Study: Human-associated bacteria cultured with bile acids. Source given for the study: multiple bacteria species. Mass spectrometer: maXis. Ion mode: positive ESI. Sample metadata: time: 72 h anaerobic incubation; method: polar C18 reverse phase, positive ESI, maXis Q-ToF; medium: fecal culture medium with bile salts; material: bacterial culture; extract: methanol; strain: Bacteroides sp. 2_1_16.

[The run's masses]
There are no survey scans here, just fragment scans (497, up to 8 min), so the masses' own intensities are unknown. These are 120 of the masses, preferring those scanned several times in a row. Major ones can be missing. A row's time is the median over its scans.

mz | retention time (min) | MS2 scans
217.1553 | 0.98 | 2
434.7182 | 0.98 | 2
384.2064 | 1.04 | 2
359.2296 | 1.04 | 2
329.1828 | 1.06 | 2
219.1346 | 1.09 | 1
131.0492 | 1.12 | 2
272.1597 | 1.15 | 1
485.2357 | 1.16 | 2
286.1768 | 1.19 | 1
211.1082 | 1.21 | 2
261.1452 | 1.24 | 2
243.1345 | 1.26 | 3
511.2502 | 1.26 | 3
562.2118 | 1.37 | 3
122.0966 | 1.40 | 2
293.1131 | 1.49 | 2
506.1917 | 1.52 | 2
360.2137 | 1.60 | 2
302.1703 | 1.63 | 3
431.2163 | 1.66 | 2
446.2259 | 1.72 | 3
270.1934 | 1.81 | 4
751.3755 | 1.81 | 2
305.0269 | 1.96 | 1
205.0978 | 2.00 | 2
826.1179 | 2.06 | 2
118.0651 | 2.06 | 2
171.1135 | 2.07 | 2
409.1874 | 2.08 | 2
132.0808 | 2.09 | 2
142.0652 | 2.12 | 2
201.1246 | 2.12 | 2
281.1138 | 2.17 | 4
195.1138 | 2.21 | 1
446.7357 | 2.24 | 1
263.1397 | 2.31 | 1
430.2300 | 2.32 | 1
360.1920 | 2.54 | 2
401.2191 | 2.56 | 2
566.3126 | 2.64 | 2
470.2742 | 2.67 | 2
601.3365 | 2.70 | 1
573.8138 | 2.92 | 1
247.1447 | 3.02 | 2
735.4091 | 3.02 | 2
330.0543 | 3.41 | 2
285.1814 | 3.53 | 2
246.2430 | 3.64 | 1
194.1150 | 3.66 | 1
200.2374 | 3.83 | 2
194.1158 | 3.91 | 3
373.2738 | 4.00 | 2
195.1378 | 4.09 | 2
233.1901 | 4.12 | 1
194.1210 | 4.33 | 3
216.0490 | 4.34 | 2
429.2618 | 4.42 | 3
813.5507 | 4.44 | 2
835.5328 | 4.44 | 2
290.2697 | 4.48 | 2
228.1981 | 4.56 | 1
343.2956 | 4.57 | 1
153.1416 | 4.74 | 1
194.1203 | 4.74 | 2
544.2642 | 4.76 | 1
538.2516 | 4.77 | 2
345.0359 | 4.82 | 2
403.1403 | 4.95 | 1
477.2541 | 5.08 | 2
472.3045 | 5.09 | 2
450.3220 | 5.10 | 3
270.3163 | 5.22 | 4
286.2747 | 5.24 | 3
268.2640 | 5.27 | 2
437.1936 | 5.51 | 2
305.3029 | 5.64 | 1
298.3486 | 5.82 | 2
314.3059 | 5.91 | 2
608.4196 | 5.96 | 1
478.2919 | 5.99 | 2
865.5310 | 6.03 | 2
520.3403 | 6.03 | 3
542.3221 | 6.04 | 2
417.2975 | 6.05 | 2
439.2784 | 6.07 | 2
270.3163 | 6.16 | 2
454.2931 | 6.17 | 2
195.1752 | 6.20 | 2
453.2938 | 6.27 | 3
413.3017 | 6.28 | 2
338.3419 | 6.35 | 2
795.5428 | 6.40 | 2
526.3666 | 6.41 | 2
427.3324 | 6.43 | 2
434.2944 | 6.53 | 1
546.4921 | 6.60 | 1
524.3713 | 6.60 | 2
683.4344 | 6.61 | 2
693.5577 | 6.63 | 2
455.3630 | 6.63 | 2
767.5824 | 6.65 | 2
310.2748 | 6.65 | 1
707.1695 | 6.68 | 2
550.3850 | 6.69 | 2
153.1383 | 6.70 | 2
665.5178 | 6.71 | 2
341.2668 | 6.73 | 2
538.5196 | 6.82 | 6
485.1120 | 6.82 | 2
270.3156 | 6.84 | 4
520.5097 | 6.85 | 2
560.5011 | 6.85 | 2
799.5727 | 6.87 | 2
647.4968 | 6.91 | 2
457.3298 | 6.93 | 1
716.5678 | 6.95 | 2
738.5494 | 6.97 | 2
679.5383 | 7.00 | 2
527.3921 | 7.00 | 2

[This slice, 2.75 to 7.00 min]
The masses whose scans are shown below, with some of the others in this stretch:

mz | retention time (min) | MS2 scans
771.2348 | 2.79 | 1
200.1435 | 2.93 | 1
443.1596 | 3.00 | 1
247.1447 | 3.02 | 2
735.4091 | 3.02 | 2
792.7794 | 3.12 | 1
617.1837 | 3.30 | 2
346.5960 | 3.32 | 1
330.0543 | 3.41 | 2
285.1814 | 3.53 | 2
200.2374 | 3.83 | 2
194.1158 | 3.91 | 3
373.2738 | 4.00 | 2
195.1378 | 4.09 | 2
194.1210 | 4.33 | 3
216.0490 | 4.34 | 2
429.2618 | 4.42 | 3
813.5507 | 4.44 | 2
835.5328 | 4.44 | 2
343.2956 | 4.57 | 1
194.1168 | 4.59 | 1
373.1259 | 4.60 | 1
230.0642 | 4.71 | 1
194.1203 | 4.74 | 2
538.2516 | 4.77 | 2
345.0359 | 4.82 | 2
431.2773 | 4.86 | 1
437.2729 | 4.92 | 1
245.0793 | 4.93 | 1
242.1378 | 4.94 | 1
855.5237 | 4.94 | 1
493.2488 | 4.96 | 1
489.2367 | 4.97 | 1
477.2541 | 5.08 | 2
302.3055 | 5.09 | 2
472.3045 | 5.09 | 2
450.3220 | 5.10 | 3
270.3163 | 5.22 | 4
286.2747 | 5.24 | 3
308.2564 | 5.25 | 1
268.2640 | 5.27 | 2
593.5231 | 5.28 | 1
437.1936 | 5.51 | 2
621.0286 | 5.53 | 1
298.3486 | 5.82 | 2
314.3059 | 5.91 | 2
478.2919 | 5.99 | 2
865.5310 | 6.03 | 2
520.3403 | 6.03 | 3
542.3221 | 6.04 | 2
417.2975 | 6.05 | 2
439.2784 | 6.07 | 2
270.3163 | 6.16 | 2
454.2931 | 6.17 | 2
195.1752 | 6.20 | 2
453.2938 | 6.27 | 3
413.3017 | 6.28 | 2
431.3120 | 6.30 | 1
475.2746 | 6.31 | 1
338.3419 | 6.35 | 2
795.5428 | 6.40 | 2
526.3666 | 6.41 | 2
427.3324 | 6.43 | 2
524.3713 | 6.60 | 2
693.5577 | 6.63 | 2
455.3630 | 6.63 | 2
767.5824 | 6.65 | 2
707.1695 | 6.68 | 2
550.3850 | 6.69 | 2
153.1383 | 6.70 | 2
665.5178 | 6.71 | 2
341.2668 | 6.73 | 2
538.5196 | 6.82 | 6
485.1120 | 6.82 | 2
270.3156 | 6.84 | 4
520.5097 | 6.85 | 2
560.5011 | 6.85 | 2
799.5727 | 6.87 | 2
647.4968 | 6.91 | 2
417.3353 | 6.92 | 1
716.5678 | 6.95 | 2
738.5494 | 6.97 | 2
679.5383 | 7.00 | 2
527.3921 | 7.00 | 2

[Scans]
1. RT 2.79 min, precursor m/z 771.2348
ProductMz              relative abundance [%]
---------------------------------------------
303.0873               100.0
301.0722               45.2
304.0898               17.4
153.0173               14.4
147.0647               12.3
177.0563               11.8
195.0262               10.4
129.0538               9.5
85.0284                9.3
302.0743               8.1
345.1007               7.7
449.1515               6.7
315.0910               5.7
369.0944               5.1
[M+H]+ of C34H42O20; a weak lead is COc1ccc(C2CC(=O)c3c(O)cc(OC4OC(COC5OC(C)C(O)C(=O)C5O)C(OC5OC(CO)C(O)C(O)C5O)C(O)C4O)cc3O2)cc1O or something close to it. Estimated probability 0.50.
Peaks: 85.0284: C4H5O2+; 129.0538: C6H9O3+; 147.0647: C6H11O4+; 301.0722: C16H13O6+; 303.0873: C16H15O6+; 315.0910: C10H19O11+; 449.1515: C15H29O15+

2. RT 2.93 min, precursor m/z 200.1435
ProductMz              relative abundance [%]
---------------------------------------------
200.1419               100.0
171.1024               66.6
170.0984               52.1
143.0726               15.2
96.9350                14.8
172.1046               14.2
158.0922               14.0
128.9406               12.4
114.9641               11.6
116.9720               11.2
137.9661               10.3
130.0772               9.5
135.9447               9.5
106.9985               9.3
Low-mass fragments fit 171.1024 C9H15O3+.

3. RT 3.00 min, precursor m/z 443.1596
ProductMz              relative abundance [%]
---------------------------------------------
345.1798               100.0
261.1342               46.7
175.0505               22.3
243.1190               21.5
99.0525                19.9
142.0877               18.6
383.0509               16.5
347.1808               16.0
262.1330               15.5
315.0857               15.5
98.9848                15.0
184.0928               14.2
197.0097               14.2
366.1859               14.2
Unknown.

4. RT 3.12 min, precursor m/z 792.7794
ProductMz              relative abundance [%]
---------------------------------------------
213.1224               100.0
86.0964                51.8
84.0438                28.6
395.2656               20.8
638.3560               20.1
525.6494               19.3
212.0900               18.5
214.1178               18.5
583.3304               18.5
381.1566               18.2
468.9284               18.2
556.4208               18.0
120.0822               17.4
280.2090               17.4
Low-mass fragments fit 86.0964 C5H12N+, 84.0438 C4H6NO+. Often a marker: 86.0964 (leucine or isoleucine immonium), 84.0438 (glutamate or glutamine fragment); isomers are possible.

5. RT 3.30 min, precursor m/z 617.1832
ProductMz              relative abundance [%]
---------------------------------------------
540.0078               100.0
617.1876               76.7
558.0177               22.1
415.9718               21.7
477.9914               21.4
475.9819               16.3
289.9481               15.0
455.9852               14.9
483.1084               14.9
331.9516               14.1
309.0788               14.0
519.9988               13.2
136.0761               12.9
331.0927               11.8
Low-mass fragments fit 136.0761 C8H10NO+.

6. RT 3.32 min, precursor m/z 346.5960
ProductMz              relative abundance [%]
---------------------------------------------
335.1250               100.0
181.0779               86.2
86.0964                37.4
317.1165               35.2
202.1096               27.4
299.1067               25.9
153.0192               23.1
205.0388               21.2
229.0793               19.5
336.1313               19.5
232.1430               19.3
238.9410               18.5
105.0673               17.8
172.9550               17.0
Low-mass fragments fit 86.0964 C5H12N+. Often a marker: 86.0964 (leucine or isoleucine immonium); isomers are possible.

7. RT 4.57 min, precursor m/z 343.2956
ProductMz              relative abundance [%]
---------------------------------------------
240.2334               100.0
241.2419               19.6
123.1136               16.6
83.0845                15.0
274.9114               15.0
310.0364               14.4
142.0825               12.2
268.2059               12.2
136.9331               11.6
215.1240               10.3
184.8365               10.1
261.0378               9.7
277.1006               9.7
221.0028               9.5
The ion is C19H39N2O3+.

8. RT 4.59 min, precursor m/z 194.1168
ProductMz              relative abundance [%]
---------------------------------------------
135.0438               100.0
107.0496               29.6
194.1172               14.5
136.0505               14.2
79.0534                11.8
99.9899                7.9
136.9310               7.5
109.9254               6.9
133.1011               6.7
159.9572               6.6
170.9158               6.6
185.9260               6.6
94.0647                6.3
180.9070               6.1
The ion is C11H16NO2+. A better scan would help confirm this. Estimated probability 0.98.
Peaks: 79.0534: C6H7+; 94.0647: C6H8N+; 107.0496: C7H7O+ (C4H9NO lost); 133.1011: C10H13+ (CH3NO2 lost); 135.0438: C8H7O2+ (C3H9N lost); 194.1172: C11H16NO2+ precursor

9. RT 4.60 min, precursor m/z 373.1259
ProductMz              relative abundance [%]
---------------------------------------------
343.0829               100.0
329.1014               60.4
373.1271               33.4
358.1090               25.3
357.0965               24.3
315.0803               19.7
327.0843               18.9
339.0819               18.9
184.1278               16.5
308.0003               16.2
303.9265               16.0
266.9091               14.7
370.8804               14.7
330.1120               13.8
Tentative composition C20H21O7+. A better scan would help confirm this. Some main peaks are unassigned, so the spectrum may be mixed.

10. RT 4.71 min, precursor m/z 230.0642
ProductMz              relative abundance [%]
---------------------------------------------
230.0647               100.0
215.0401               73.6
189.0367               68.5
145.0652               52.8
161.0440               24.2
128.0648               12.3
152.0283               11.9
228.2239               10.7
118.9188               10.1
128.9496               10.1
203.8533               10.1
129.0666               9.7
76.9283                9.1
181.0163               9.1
Tentative composition C13H12NOS+.

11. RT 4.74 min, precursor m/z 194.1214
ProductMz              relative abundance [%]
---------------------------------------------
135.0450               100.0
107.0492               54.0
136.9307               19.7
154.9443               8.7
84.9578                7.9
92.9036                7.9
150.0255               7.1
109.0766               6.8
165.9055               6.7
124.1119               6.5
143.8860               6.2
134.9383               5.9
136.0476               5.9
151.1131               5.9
Unassigned.

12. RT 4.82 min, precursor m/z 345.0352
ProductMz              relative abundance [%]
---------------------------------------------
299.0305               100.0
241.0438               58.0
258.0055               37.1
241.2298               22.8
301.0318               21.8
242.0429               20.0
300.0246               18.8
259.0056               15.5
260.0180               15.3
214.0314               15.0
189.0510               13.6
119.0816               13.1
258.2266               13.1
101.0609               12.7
Tentative composition C16H13N2O3S2+. A better scan would help confirm this.

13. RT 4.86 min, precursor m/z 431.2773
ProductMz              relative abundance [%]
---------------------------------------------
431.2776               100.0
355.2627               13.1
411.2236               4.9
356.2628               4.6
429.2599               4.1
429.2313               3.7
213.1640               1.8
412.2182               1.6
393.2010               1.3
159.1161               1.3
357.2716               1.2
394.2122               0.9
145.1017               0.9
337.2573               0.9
[M+Na]+ of C24H40O5: cholic acid, CC(CCC(=O)O)C1CCC2C3C(O)CC4CC(O)CCC4(C)C3CC(O)C12C, or an isomer much like it.

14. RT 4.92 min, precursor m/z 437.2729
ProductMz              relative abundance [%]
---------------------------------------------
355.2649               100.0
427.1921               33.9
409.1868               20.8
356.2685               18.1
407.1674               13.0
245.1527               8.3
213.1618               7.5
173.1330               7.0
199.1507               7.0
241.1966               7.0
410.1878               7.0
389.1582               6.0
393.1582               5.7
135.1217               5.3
Tentative composition C25H41O4S+. A better scan would help confirm this. Estimated probability 0.75.
Peaks: 173.1330: C13H17+; 199.1507: C12H23S+; 245.1527: C16H21O2+

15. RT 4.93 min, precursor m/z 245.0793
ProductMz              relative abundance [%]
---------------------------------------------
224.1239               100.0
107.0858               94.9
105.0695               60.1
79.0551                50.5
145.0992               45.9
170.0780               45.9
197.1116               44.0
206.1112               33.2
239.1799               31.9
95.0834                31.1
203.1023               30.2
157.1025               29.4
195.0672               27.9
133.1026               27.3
Tentative composition C12H14NaO4+. Some main peaks are unassigned, so the spectrum may be mixed.

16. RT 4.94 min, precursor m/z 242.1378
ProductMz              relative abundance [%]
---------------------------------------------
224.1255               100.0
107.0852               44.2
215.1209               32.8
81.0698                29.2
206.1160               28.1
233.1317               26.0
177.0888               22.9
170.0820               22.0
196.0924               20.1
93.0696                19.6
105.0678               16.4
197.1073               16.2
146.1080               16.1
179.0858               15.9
Tentative composition C12H20NO4+. A better scan would help confirm this.

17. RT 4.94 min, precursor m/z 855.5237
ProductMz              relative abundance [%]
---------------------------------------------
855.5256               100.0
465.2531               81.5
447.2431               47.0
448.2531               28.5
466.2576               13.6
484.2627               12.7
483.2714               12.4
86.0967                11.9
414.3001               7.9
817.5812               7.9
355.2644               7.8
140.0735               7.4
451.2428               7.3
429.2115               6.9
Low-mass fragments fit 86.0967 C5H12N+.

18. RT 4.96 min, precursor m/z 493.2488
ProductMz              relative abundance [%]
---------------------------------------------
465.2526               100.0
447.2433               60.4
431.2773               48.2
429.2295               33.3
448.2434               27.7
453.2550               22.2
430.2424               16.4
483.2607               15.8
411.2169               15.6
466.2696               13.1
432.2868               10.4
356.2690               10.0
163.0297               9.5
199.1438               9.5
Neutral losses: CO to 465.2526, CH2O2 to 447.2433. Candidate ion formulas, none certain: C24H37N4O5S+ 0.21.

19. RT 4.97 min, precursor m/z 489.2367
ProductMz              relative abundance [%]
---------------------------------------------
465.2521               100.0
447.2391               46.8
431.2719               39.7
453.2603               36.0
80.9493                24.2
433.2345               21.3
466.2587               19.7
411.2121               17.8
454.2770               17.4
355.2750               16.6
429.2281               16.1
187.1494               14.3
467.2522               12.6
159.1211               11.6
Neutral losses: HCl to 453.2603.

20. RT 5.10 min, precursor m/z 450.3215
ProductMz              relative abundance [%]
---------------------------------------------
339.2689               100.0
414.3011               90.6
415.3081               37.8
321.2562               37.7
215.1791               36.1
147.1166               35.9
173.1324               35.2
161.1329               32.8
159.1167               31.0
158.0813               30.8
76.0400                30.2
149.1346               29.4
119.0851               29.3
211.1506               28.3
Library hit: glycodeoxycholic acid; C26H43NO5; [M+H]+; CC(CCC(=O)NCC(=O)O)C1CCC2C3CCC4CC(O)CCC4(C)C3CC(O)C12C.
Peaks: 76.0400: C2H6NO2+; 119.0851: C9H11+; 147.1166: C11H15+; 158.0813: C7H12NO3+ (piece *C(C)CCC(=O)NCC(=O)O); 159.1167: C12H15+; 161.1329: C12H17+; 173.1324: C13H17+; 215.1791: C16H23+; 321.2562: C24H33+; 339.2689: C24H35O+; 414.3011: C26H40NO3+ (2 H2O lost)

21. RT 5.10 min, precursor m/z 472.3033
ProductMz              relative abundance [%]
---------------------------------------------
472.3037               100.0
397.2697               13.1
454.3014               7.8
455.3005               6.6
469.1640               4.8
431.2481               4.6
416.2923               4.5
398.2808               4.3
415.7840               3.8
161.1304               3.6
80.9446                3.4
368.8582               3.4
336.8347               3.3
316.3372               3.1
Elutes with scan 20, and the two masses fit one molecule, C26H43NO5, as [M+H]+ there and [M+Na]+ here. [M+Na]+ of C26H43NO5; probably glycodeoxycholic acid, CC(CCC(=O)NCC(=O)O)C1CCC2C3CCC4CC(O)CCC4(C)C3CC(O)C12C or a near isomer.

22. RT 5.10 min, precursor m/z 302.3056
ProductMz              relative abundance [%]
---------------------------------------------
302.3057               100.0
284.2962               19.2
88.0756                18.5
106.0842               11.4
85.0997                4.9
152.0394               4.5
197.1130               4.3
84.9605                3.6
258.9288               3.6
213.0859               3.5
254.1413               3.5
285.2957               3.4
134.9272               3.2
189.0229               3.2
The ion is C18H40NO2+.

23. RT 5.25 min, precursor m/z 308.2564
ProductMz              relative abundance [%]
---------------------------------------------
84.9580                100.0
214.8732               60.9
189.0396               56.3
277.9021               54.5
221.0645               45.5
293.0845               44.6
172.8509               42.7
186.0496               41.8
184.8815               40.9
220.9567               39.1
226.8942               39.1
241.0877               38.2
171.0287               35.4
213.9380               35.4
The ion is C17H35NNaO2+. Another ion of the same compound would help confirm this. Some main peaks are unassigned, so the spectrum may be mixed.

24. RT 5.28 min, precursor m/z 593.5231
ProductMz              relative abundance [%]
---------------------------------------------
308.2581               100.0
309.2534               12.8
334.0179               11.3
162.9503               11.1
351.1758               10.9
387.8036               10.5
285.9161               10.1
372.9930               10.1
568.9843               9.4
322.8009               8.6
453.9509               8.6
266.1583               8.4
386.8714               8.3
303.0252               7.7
Tentative composition C34H70N2NaO4+. Another ion of the same compound would help confirm this. Estimated probability 0.85.
Peaks: 308.2581: C19H34NO2+; 309.2534: C18H33N2O2+

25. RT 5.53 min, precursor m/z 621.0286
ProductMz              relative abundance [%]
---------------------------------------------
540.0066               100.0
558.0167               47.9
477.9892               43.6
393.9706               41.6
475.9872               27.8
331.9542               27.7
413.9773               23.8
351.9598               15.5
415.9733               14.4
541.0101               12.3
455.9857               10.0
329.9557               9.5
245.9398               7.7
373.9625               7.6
Likely inorganic or metal-containing ion. Estimated probability 0.65.

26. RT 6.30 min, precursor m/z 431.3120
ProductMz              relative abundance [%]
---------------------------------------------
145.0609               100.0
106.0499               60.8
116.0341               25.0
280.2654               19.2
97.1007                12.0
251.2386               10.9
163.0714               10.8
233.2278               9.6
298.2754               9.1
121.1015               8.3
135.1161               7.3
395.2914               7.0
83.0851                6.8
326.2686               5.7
[M+H]+ of C22H42N2O6; a weak lead is N-3-hydroxy-13-methyl-hexadecanoyl glycyl-serine, CC(C)CCCCCCCCCCCC(O)CC(=O)NCC(=O)NC(CO)C(=O)O or something close to it. Estimated probability 0.64.
Peaks: 83.0851: C6H11+; 97.1007: C7H13+; 106.0499: C3H8NO3+; 116.0341: C4H6NO3+; 121.1015: C9H13+; 135.1161: C10H15+; 145.0609: C5H9N2O3+; 163.0714: C5H11N2O4+; 233.2278: C17H29+; 298.2754: C18H36NO2+; 326.2686: C19H36NO3+; 395.2914: C22H39N2O4+ (2 H2O lost)

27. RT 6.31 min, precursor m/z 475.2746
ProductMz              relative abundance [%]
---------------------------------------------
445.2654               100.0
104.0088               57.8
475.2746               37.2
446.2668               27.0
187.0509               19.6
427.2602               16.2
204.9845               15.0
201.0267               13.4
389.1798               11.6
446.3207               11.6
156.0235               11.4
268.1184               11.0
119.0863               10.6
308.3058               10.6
Appears at about the same time as scan 26, and together they fit one molecule, C22H42N2O6, as [M+H]+ there and [M+2Na-H]+ here. Without that clue: Neutral losses: CH2O to 445.2654. Low-mass fragments fit 119.0863 C9H11+.

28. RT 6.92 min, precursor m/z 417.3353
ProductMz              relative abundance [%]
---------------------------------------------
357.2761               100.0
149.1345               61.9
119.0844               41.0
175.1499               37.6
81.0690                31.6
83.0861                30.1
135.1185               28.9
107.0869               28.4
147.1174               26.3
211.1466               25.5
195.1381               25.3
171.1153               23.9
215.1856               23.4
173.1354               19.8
The ion is C27H45O3+. Some main peaks are unassigned, so the spectrum may be mixed.

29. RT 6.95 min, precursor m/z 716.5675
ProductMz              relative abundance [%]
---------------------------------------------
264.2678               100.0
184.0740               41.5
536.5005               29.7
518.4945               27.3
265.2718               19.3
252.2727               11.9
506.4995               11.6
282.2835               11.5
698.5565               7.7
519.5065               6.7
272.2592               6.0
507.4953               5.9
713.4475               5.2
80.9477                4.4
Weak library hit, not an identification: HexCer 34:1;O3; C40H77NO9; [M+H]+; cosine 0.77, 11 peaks.

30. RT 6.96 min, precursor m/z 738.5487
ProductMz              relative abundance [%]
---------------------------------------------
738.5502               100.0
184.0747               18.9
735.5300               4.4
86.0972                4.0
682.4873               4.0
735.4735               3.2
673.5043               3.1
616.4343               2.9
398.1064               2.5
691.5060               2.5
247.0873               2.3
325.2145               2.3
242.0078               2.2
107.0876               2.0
Neutral losses: C4H8 to 682.4873. Low-mass fragments fit 86.0972 C5H12N+.

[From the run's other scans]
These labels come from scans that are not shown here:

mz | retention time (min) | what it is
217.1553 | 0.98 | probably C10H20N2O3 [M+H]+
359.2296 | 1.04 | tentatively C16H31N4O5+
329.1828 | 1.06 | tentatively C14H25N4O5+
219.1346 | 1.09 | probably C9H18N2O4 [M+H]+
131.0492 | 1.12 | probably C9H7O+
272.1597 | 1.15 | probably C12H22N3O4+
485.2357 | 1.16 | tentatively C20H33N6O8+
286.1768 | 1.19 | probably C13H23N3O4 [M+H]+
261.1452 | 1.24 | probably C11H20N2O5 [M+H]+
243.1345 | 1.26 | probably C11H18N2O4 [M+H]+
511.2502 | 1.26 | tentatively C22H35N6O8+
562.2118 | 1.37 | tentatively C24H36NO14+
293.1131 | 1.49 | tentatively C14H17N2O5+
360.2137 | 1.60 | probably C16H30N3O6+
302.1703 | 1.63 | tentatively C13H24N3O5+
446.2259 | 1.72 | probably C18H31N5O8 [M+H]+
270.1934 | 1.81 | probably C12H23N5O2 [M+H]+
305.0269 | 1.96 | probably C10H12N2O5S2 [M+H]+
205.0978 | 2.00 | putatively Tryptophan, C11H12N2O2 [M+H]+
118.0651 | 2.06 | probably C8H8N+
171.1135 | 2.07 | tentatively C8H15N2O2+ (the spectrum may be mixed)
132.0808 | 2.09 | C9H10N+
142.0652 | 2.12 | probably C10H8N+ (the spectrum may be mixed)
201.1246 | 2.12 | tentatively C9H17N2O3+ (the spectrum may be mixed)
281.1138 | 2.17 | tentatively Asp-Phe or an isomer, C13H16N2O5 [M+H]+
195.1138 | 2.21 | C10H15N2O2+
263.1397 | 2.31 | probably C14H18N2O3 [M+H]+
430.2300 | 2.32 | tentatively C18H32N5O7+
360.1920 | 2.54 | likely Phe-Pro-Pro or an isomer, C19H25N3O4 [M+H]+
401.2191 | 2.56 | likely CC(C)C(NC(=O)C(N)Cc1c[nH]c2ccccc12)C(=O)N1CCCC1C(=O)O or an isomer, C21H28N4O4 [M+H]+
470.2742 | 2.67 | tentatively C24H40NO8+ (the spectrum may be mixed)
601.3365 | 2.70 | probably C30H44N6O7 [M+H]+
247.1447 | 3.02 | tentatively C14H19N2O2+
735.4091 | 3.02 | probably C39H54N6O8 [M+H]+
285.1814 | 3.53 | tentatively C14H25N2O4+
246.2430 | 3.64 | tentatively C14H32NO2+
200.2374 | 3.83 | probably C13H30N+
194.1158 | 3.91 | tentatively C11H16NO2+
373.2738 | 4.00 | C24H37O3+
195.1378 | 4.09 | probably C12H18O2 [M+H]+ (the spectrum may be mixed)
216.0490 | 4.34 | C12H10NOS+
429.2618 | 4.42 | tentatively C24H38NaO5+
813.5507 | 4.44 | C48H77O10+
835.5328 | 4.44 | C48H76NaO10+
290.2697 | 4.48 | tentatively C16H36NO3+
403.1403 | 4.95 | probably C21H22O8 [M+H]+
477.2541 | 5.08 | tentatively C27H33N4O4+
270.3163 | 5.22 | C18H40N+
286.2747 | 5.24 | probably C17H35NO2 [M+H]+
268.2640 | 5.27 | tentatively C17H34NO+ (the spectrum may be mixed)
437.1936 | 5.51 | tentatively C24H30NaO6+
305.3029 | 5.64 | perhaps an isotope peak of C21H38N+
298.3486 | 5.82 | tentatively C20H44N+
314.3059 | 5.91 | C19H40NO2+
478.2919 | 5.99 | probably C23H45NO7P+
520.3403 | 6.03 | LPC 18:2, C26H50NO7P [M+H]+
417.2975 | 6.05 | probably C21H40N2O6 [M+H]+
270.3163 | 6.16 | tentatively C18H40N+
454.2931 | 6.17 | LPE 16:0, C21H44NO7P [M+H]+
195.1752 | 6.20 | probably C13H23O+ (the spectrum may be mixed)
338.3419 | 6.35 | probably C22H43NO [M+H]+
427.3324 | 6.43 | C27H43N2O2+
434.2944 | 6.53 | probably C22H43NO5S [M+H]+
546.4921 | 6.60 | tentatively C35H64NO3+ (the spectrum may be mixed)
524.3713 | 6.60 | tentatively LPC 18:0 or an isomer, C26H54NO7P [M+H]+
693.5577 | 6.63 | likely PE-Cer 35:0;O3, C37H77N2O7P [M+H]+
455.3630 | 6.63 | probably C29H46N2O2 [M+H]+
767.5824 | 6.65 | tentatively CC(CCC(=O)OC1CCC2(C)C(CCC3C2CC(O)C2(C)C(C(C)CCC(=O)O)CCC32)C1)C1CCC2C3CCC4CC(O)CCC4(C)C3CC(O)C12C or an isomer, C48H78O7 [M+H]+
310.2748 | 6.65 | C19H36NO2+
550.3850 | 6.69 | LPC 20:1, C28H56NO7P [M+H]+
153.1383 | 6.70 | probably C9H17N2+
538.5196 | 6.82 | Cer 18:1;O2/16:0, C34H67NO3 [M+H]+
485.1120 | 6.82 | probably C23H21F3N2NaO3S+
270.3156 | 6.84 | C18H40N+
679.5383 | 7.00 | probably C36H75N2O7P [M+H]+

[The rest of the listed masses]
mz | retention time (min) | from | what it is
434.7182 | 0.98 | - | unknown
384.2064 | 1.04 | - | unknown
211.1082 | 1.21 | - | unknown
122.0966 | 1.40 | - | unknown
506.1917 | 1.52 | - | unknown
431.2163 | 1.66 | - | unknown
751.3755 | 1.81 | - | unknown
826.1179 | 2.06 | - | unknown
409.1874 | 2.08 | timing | probably [2M+H]+ of the molecule that gives 205.0978 (putatively Tryptophan)
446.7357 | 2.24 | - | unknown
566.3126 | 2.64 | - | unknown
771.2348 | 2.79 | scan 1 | tentatively COc1ccc(C2CC(=O)c3c(O)cc(OC4OC(COC5OC(C)C(O)C(=O)C5O)C(OC5OC(CO)C(O)C(O)C5O)C(O)C4O)cc3O2)cc1O or an isomer, C34H42O20 [M+H]+
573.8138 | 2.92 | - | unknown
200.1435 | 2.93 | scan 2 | unknown
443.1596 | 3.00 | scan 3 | unknown
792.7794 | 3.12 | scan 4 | unknown
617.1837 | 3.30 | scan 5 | unknown
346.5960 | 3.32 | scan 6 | unknown
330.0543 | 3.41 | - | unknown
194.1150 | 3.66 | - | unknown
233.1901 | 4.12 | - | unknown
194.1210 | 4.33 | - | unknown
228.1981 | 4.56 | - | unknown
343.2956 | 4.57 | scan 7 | probably C19H39N2O3+
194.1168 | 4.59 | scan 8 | probably C11H16NO2+
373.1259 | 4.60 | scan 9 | tentatively C20H21O7+ (the spectrum may be mixed)
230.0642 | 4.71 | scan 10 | tentatively C13H12NOS+
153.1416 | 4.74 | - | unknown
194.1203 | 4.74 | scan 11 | unknown
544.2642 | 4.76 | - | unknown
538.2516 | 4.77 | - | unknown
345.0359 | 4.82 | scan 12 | tentatively C16H13N2O3S2+
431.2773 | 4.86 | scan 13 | likely cholic acid or an isomer, C24H40O5 [M+Na]+
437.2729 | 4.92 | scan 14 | tentatively C25H41O4S+
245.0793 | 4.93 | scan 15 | tentatively C12H14NaO4+ (the spectrum may be mixed)
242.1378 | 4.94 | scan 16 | tentatively C12H20NO4+
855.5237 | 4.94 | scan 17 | unknown
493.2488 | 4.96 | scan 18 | unknown
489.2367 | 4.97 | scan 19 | unknown
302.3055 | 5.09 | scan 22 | probably C18H40NO2+
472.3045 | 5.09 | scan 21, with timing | probably [M+Na]+ of the molecule that gives 450.3220 (putatively glycodeoxycholic acid)
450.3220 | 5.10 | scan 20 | putatively glycodeoxycholic acid, C26H43NO5 [M+H]+
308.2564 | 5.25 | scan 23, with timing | probably [M+Na]+ of the molecule that gives 286.2747 (C17H35NO2)
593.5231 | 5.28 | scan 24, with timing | probably [2M+Na]+ of the molecule that gives 286.2747 (C17H35NO2)
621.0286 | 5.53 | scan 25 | probably an inorganic or metal-containing ion
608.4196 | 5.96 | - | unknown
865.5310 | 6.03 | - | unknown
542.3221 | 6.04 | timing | probably [M+Na]+ of the molecule that gives 520.3403 (LPC 18:2)
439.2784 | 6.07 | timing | probably [M+Na]+ of the molecule that gives 417.2975 (C21H40N2O6)
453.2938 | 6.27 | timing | probably [M+Na]+ of the molecule that gives 431.3120 (C22H42N2O6)
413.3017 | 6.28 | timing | probably [M+H-H2O]+ of the molecule that gives 431.3120 (C22H42N2O6)
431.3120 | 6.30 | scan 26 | tentatively N-3-hydroxy-13-methyl-hexadecanoyl glycyl-serine or an isomer, C22H42N2O6 [M+H]+
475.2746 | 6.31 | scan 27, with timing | probably [M+2Na-H]+ of the molecule that gives 431.3120 (C22H42N2O6)
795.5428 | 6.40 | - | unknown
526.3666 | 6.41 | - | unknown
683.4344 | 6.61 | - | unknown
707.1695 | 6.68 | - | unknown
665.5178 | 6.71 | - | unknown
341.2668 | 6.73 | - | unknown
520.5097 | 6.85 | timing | probably [M+H-H2O]+ of the molecule that gives 538.5196 (Cer 18:1;O2/16:0)
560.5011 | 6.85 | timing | probably [M+Na]+ of the molecule that gives 538.5196 (Cer 18:1;O2/16:0)
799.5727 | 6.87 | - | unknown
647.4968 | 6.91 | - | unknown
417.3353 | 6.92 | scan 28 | probably C27H45O3+ (the spectrum may be mixed)
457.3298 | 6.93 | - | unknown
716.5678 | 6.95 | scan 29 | unknown
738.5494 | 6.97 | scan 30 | unknown
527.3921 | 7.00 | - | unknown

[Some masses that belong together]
- At 2.00 min, 2 masses probably come from one molecule, putatively Tryptophan (C11H12N2O2): 205.0978 [M+H]+ and 409.1874 [2M+H]+.
- At 5.10 min, 2 masses probably come from one molecule, putatively glycodeoxycholic acid (C26H43NO5): 450.3220 [M+H]+ and 472.3045 [M+Na]+.
- At 5.24 min, 3 masses probably come from one molecule, C17H35NO2: 286.2747 [M+H]+, 308.2564 [M+Na]+ and 593.5231 [2M+Na]+.
- At 6.03 min, 2 masses probably come from one molecule, LPC 18:2 (C26H50NO7P): 520.3403 [M+H]+ and 542.3221 [M+Na]+.
- At 6.05 min, 2 masses probably come from one molecule, C21H40N2O6: 417.2975 [M+H]+ and 439.2784 [M+Na]+.
- At 6.30 min, 4 masses probably come from one molecule, tentatively N-3-hydroxy-13-methyl-hexadecanoyl glycyl-serine or an isomer (C22H42N2O6): 431.3120 [M+H]+, 453.2938 [M+Na]+, 413.3017 [M+H-H2O]+ and 475.2746 [M+2Na-H]+.
- At 6.82 min, 3 masses probably come from one molecule, Cer 18:1;O2/16:0 (C34H67NO3): 538.5196 [M+H]+, 560.5011 [M+Na]+ and 520.5097 [M+H-H2O]+.